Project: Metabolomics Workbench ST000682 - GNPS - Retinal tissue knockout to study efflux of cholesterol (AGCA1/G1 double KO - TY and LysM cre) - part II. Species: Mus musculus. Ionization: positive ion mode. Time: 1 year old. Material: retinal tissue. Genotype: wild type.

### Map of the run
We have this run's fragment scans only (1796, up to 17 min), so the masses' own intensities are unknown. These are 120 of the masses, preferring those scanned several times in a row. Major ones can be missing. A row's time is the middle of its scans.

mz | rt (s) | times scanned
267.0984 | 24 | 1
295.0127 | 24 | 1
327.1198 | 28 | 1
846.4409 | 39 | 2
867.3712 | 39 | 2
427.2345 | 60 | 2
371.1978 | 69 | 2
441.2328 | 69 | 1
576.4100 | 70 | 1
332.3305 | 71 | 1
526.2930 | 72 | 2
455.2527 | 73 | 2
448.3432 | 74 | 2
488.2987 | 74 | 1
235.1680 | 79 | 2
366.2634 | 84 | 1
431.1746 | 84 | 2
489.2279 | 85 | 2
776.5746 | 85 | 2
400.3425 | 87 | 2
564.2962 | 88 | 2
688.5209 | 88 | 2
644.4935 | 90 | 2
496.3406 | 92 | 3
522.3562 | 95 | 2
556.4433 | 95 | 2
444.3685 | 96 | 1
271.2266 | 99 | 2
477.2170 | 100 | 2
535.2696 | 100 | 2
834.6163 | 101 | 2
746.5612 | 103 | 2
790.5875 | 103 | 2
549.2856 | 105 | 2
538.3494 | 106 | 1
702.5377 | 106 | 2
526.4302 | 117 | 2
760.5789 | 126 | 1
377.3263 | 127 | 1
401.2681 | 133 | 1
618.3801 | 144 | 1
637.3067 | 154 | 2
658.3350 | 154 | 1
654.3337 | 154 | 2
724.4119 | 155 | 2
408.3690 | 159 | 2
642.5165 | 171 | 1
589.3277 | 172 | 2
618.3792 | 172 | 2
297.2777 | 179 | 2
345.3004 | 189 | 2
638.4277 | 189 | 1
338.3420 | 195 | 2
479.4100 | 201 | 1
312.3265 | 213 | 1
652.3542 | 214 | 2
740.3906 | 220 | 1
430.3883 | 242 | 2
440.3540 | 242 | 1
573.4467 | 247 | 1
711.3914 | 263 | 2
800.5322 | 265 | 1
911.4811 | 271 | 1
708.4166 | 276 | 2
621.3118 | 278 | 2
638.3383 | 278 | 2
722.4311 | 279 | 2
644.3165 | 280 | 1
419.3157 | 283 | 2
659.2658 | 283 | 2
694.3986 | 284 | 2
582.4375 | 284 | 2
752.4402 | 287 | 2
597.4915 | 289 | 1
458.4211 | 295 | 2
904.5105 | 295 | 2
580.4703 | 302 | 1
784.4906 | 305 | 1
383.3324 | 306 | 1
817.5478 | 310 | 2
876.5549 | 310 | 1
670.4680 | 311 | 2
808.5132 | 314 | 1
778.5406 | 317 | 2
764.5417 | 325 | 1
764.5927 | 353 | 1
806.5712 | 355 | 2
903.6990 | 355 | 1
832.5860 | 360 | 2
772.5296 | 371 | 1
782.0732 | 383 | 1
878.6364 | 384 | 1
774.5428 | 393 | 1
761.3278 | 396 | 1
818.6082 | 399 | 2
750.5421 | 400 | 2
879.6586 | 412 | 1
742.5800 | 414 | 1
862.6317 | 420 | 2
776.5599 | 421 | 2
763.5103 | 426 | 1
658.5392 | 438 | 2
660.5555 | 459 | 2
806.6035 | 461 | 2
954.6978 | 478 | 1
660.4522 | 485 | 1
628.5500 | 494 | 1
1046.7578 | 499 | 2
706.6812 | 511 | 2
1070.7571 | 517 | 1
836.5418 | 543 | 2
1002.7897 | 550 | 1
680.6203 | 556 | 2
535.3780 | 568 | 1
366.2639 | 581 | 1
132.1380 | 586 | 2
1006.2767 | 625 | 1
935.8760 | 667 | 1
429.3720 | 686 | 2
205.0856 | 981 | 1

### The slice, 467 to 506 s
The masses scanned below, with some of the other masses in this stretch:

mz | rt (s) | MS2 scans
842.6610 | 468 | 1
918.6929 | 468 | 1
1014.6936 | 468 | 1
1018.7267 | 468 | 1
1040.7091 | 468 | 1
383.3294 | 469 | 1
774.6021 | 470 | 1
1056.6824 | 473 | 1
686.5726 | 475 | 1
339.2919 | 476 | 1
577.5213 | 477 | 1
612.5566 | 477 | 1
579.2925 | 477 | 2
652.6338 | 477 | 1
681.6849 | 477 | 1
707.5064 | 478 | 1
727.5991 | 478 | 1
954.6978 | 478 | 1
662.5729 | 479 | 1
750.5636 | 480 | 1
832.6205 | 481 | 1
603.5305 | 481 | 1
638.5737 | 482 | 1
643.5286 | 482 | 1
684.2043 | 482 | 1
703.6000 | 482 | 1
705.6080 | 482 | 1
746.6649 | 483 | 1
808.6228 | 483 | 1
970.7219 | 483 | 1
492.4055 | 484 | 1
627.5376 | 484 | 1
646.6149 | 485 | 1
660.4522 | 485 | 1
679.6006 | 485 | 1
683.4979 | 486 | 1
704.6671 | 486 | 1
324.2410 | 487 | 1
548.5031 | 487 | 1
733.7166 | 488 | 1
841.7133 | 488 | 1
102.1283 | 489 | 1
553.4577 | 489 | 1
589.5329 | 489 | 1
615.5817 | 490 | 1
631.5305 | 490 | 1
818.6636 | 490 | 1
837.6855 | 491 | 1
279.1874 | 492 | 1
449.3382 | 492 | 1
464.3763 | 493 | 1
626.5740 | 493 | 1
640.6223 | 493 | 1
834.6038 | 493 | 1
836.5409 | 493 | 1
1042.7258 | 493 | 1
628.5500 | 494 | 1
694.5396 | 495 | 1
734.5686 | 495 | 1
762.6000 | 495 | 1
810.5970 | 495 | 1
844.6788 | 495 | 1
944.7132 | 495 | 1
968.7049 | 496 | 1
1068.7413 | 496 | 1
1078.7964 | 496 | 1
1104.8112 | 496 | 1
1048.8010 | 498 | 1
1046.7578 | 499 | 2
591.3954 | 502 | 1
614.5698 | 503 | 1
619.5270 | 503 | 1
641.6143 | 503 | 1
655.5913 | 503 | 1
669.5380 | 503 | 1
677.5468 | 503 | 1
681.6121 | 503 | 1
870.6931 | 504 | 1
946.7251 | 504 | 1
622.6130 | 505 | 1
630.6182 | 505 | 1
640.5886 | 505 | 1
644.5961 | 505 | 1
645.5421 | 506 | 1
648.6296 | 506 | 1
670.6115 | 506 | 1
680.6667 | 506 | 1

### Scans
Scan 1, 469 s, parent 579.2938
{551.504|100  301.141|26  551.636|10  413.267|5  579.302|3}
Tentative composition C32H44NaO8+. Much of the strong signal is not assigned to this ion.

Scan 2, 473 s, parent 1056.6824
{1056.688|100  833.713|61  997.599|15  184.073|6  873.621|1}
Tentative composition C62H100KNO8P+. This ion alone may not settle the call.

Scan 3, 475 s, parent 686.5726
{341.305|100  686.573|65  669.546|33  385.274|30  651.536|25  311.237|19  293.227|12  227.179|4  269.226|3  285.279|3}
Level 3: DG 18:0_22:6 | C43H72O5 | [M+NH4]+.
Peaks:
- 686.573: precursor
- 669.546: C43H73O5+ (NH3 lost)
- 651.536: C43H71O4+ (H2O + NH3 lost)
- 385.274: C25H37O3+
- 341.305: C21H41O3+
- 311.237: C22H31O+
- 293.227: C22H29+

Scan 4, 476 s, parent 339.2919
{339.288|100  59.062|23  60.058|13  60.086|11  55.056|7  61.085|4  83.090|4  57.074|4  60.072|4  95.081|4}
No formula scored well. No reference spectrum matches.

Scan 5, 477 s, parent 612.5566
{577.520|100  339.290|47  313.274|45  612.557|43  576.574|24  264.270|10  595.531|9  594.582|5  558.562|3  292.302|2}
Fragments are those of a diacylglycerol. Mass fits DG 16:0_18:1, C37H70O5, as [M+NH4]+. Chain lengths come from the fragments; sn-positions and double-bond positions are open.
Peaks:
- 612.557: precursor
- 595.531: C37H71O5+ (NH3 lost)
- 577.520: C37H69O4+ (H2O + NH3 lost)
- 339.290: C21H39O3+
- 313.274: C19H37O3+
- 264.270: C18H34N+

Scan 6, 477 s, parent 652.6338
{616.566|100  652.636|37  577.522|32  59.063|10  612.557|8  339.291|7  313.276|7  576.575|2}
Reads as inorganic or metal-containing ion.

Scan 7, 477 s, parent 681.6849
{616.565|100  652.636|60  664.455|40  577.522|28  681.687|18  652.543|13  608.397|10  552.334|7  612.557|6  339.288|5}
Reads as inorganic or metal-containing ion. A better scan would help confirm this.

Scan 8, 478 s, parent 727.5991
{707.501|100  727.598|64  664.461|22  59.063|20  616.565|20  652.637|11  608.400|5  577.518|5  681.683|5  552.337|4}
Ion formula C45H79N2O5+; adduct and structure open. This ion alone may not settle the call. Much of the strong signal is not assigned to this ion.

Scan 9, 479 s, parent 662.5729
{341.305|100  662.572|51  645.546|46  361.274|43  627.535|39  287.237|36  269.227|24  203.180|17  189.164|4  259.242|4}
diacylglycerol; DG 18:0_20:4; C41H72O5; [M+NH4]+.
Peaks:
- 662.572: precursor
- 645.546: C41H73O5+ (NH3 lost)
- 627.535: C41H71O4+ (H2O + NH3 lost)
- 361.274: C23H37O3+
- 341.305: C21H41O3+
- 287.237: C20H31O+
- 269.227: C20H29+
- 203.180: C15H23+
- 189.164: C14H21+

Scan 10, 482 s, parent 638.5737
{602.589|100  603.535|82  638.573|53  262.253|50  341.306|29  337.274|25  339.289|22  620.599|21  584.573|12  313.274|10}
Ion formula C39H76NO5+; adduct and structure open. Likely class: Glycerolipids.
Peaks:
- 638.573: precursor
- 603.535: C39H71O4+ (H2O + NH3 lost)
- 341.306: C21H41O3+
- 339.289: C21H39O3+
- 337.274: C21H37O3+
- 313.274: C19H37O3+
- 262.253: C18H32N+

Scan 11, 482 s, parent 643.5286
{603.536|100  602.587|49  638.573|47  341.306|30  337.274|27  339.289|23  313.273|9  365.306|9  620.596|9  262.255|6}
C39H72NaO5+; most likely C39H72O5 as [M+Na]+. No structure assigned. Likely class: Glycerolipids.
Peaks:
- 603.536: C39H71O4+ (HNaO lost)
- 365.306: C23H41O3+
- 341.306: C21H41O3+
- 337.274: C21H37O3+
- 313.273: C19H37O3+

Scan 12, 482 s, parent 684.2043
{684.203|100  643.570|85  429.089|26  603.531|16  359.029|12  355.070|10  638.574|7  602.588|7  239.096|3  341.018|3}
Reads as siloxane background ion. A better scan would help confirm this.

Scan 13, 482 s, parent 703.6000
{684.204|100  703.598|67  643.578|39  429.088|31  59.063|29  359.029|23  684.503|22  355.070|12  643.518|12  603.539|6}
Ion formula C43H79N2O5+; adduct and structure open. This ion alone may not settle the call. Much of the strong signal is not assigned to this ion.

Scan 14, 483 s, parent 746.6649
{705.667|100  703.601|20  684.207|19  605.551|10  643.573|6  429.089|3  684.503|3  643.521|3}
Candidate ion formulas, none certain: C47H88NO5+, score 0.43. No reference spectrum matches.

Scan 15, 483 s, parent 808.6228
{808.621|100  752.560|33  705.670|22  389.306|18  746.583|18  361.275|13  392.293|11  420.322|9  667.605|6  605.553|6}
Tentative composition C47H87NO7P+.
Peaks:
- 808.621: precursor
- 752.560: C43H79NO7P+ (C4H8 lost)
- 746.583: C45H81NO5P+ (C2H6O2 lost)
- 667.605: C45H79O3+ (C2H8NO4P lost)
- 605.553: C39H73O4+
- 420.322: C22H47NO4P+
- 389.306: C25H41O3+
- 361.275: C23H37O3+

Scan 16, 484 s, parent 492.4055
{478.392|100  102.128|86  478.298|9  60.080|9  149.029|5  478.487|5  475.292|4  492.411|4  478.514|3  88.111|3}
Ion formula C30H54NO4+; adduct and structure open. A better scan would help confirm this.
Peaks:
- 492.411: precursor
- 478.392: C29H52NO4+ (CH2 lost)
- 102.128: C6H16N+

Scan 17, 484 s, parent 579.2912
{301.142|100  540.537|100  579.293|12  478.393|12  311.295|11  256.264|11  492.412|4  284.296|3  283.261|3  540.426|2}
Ion formula C32H44NaO8+; adduct and structure open. A better scan would help confirm this.

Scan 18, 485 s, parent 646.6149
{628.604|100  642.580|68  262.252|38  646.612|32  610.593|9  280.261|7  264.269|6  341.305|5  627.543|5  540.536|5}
Tentatively the lipid Cer 42:3;O2 (C42H79NO3, [M+H]+).
Peaks:
- 646.612: precursor
- 628.604: C42H78NO2+ (H2O lost)
- 610.593: C42H76NO+ (2 H2O lost)
- 540.536: C34H70NO3+ (C8H10 lost)
- 341.305: C21H41O3+
- 264.269: C18H34N+
- 262.252: C18H32N+

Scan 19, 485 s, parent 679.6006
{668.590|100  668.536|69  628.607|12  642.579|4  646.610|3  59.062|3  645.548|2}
Tentative composition C41H79N2O5+. This ion alone may not settle the call. Much of the strong signal is not assigned to this ion.

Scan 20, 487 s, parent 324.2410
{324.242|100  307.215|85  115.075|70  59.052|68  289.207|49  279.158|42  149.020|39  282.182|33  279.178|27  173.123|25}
Neutral losses: NH3 to 307.215. No formula scored well. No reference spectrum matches.

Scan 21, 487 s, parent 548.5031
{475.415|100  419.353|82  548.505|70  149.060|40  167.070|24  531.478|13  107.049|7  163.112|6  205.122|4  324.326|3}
Ion formula C35H66NO3+; adduct and structure open. Likely class: Fatty Acyls.
Peaks:
- 548.505: precursor
- 531.478: C35H63O3+ (NH3 lost)
- 475.415: C31H55O3+ (C4H11N lost)
- 419.353: C27H47O3+ (C8H19N lost)
- 167.070: C9H11O3+
- 163.112: C11H15O+
- 149.060: C9H9O2+
- 107.049: C7H7O+

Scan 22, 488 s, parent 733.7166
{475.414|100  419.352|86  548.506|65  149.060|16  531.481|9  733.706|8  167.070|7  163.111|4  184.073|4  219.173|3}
Candidate ion formulas, none certain: C47H93N2O3+, score 0.11. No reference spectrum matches.

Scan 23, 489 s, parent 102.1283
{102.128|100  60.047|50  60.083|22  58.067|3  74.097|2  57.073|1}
Tentative composition C6H16N+.

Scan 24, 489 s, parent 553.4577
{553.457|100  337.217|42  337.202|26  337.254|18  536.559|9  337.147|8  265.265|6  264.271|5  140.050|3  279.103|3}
Ion formula C35H62NaO3+; adduct and structure open. This ion alone may not settle the call.

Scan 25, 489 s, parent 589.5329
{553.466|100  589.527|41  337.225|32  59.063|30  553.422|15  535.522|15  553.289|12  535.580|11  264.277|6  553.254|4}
Tentative composition C37H69N2O3+. This ion alone may not settle the call. Much of the strong signal is not assigned to this ion.

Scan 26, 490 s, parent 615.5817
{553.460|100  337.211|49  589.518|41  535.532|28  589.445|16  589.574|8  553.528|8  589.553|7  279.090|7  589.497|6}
Tentative composition C38H76N2NaO2+. This ion alone may not settle the call.

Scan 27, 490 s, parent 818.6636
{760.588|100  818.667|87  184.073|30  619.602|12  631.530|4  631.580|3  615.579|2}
Tentatively the lipid PC 38:0 (C46H92NO8P, [M+H]+).
Peaks:
- 818.667: precursor
- 760.588: C42H83NO8P+ (C4H10 lost)
- 619.602: C41H79O3+ (C5H14NO5P lost)
- 184.073: C5H15NO4P+

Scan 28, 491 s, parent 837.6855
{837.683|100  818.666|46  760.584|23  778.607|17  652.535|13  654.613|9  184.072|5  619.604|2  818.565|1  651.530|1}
C47H95N2NaO6P+; most likely C47H95N2O6P as [M+Na]+. No structure assigned.
Peaks:
- 837.683: precursor
- 778.607: C44H86NNaO6P+ (C3H9N lost)

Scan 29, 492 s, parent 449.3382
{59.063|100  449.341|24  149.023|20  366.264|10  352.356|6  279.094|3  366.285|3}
Tentative composition C24H50O5P+. Possibly formed in the source. Much of the strong signal is not assigned to this ion.

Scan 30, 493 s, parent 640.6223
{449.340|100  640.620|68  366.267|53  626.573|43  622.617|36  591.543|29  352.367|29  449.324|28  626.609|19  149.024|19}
Ion formula C40H82NO4+; adduct and structure open. A better scan would help confirm this. Much of the strong signal is not assigned to this ion.

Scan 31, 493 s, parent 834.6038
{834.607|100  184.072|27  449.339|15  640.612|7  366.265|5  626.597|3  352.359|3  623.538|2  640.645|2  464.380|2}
[M+H]+ of PC 40:6, C48H84NO8P (rule-based lipid annotation).
Peaks:
- 834.607: precursor
- 449.339: C24H50O5P+
- 366.265: C21H36NO4+
- 352.359: C23H46NO+

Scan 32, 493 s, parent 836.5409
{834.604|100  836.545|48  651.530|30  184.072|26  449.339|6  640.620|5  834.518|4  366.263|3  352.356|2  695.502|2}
[M+H]+ of PS 40:6, C46H78NO10P (rule-based lipid annotation).
Peaks:
- 836.545: precursor
- 449.339: C24H50O5P+

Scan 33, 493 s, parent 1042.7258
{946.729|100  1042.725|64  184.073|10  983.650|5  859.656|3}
Ion formula C62H102NNaO8P+; adduct and structure open. A better scan would help confirm this.

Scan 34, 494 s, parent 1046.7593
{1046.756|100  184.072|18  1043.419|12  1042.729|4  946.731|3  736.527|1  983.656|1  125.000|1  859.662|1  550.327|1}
C64H105NO8P+; most likely C64H104NO8P as [M+H]+. No structure assigned.
Peaks:
- 1046.756: precursor
- 125.000: C2H6O4P+

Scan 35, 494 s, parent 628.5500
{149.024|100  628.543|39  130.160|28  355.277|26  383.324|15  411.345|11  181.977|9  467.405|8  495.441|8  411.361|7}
Tentative composition C37H74NO6+.
Peaks:
- 495.441: C31H59O4+ (C6H15NO2 lost)
- 149.024: C8H5O3+

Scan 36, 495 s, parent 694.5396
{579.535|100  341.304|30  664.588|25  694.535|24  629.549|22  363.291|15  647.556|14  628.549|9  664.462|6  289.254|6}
Ion formula C37H77NO8P+; adduct and structure open. A better scan would help confirm this.

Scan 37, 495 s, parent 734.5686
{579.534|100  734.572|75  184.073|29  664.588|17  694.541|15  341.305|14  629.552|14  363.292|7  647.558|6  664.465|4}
C40H81NO8P+; most likely C40H80NO8P as [M+H]+. No structure assigned.
Peaks:
- 734.572: precursor
- 694.541: C37H77NO8P+ (C3H4 lost)
- 579.534: C37H71O4+ (C3H10NO4P lost)
- 341.305: C21H41O3+
- 184.073: C5H15NO4P+

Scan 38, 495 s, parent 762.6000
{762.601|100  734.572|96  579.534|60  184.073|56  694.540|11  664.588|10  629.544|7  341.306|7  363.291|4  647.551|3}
Level 3: PC 34:0 | C42H84NO8P | [M+H]+.
Peaks:
- 762.601: precursor
- 734.572: C40H81NO8P+ (C2H4 lost)
- 694.540: C37H77NO8P+ (C5H8 lost)
- 664.588: C41H78NO5+
- 579.534: C37H71O4+ (C5H14NO4P lost)
- 341.306: C21H41O3+
- 184.073: C5H15NO4P+

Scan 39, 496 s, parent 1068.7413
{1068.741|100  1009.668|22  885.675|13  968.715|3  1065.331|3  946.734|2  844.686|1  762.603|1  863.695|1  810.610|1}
Elutes with scan 34, and the two masses fit one molecule, C64H104NO8P, as [M+H]+ there and [M+Na]+ here. So this ion is probably C64H104NNaO8P+.
Peaks:
- 1068.741: precursor
- 1009.668: C61H95NaO8P+ (C3H9N lost)
- 946.734: C63H96NO5+

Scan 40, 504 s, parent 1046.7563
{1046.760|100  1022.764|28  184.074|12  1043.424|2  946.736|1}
Tentative composition C64H105NO8P+. A better scan would help confirm this.

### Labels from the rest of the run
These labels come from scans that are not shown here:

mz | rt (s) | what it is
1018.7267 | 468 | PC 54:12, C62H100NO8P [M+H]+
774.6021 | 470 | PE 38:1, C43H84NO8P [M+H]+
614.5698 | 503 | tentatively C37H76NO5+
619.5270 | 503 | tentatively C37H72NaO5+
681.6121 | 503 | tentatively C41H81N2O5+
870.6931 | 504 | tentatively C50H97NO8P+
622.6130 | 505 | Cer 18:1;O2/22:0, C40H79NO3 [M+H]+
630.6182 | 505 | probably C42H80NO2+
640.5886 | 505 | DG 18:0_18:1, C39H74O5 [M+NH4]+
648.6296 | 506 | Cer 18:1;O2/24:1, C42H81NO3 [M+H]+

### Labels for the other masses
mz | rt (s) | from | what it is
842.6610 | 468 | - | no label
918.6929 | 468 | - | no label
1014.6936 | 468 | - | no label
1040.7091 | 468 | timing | probably [M+Na]+ of the molecule that gives 1018.7267 (PC 54:12)
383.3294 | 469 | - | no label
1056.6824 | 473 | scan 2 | tentatively C62H100KNO8P+
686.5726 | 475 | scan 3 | DG 18:0_22:6, C43H72O5 [M+NH4]+
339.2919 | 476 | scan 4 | no label
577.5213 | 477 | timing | probably [M+H-H2O]+ of the molecule that gives 612.5566 (DG 16:0_18:1)
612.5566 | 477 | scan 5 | DG 16:0_18:1, C37H70O5 [M+NH4]+
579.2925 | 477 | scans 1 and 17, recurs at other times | tentatively C32H44NaO8+ (the spectrum may be mixed) (perhaps background, or a peak's tail)
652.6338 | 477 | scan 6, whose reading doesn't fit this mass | no label
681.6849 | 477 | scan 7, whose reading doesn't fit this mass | no label
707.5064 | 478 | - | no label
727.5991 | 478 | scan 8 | probably C45H79N2O5+ (the spectrum may be mixed)
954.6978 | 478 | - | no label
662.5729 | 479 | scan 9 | DG 18:0_20:4, C41H72O5 [M+NH4]+
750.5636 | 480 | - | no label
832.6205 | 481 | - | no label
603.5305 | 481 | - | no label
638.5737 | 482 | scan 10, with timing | probably [M+NH4]+ of the molecule that gives 643.5286 (C39H72O5)
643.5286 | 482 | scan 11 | probably C39H72O5 [M+Na]+
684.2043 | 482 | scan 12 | probably a siloxane background ion
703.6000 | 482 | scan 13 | probably C43H79N2O5+ (the spectrum may be mixed)
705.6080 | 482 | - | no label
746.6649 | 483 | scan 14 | no label
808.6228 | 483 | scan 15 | tentatively C47H87NO7P+
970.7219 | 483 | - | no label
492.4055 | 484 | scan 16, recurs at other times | probably C30H54NO4+ (perhaps background, or a peak's tail)
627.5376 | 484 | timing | probably [M+H-H2O]+ of the molecule that gives 662.5729 (DG 18:0_20:4)
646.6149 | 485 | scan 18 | tentatively Cer 42:3;O2, C42H79NO3 [M+H]+
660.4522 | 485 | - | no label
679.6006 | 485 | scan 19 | tentatively C41H79N2O5+ (the spectrum may be mixed)
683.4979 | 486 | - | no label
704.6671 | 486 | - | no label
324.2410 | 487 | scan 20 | no label
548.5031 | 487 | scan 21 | C35H66NO3+
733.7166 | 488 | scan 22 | no label
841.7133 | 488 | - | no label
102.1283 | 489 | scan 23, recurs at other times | tentatively C6H16N+ (perhaps background, or a peak's tail)
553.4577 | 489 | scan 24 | probably C35H62NaO3+
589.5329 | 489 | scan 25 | tentatively C37H69N2O3+ (the spectrum may be mixed)
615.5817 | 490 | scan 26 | tentatively C38H76N2NaO2+
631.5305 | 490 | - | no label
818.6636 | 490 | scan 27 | tentatively PC 38:0, C46H92NO8P [M+H]+
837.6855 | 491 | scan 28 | probably C47H95N2O6P [M+Na]+
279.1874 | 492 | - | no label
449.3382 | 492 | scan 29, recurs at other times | tentatively C24H50O5P+ (the spectrum may be mixed) (perhaps background, or a peak's tail)
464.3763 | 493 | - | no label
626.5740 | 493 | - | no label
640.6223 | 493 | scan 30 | probably C40H82NO4+ (the spectrum may be mixed)
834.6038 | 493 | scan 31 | PC 40:6, C48H84NO8P [M+H]+
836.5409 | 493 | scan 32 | PS 40:6, C46H78NO10P [M+H]+
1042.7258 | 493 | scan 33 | probably C62H102NNaO8P+
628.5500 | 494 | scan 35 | tentatively C37H74NO6+
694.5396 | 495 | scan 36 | probably C37H77NO8P+
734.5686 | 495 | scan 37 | probably C40H80NO8P [M+H]+
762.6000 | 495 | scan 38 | PC 34:0, C42H84NO8P [M+H]+
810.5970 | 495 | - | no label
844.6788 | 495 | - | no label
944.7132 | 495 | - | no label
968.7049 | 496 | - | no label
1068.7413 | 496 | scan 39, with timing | probably [M+Na]+ of the molecule that gives 1046.7578 (C64H104NO8P)
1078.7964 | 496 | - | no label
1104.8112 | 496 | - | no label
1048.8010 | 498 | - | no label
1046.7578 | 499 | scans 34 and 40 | probably C64H104NO8P [M+H]+
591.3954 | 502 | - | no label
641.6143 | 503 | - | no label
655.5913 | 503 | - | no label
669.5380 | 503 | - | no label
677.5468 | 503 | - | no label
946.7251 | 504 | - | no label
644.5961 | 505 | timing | probably [M+Na]+ of the molecule that gives 622.6130 (Cer 18:1;O2/22:0)
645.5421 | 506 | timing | probably [M+Na]+ of the molecule that gives 640.5886 (DG 18:0_18:1)
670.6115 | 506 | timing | probably [M+Na]+ of the molecule that gives 648.6296 (Cer 18:1;O2/24:1)
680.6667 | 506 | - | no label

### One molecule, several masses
- At 468 s, 2 masses probably come from one molecule, PC 54:12 (C62H100NO8P): 1018.7267 [M+H]+ and 1040.7091 [M+Na]+.
- At 477 s, 2 masses probably come from one molecule, DG 16:0_18:1 (C37H70O5): 612.5566 [M+NH4]+ and 577.5213 [M+H-H2O]+.
- At 479 s, 2 masses probably come from one molecule, DG 18:0_20:4 (C41H72O5): 662.5729 [M+NH4]+ and 627.5376 [M+H-H2O]+.
- At 482 s, 2 masses probably come from one molecule, C39H72O5: 643.5286 [M+Na]+ and 638.5737 [M+NH4]+.
- At 499 s, 2 masses probably come from one molecule, C64H104NO8P: 1046.7578 [M+H]+ and 1068.7413 [M+Na]+.
- At 505 s, 2 masses probably come from one molecule, Cer 18:1;O2/22:0 (C40H79NO3): 622.6130 [M+H]+ and 644.5961 [M+Na]+.
- At 505 s, 2 masses probably come from one molecule, DG 18:0_18:1 (C39H74O5): 640.5886 [M+NH4]+ and 645.5421 [M+Na]+.
- At 506 s, 2 masses probably come from one molecule, Cer 18:1;O2/24:1 (C42H81NO3): 648.6296 [M+H]+ and 670.6115 [M+Na]+.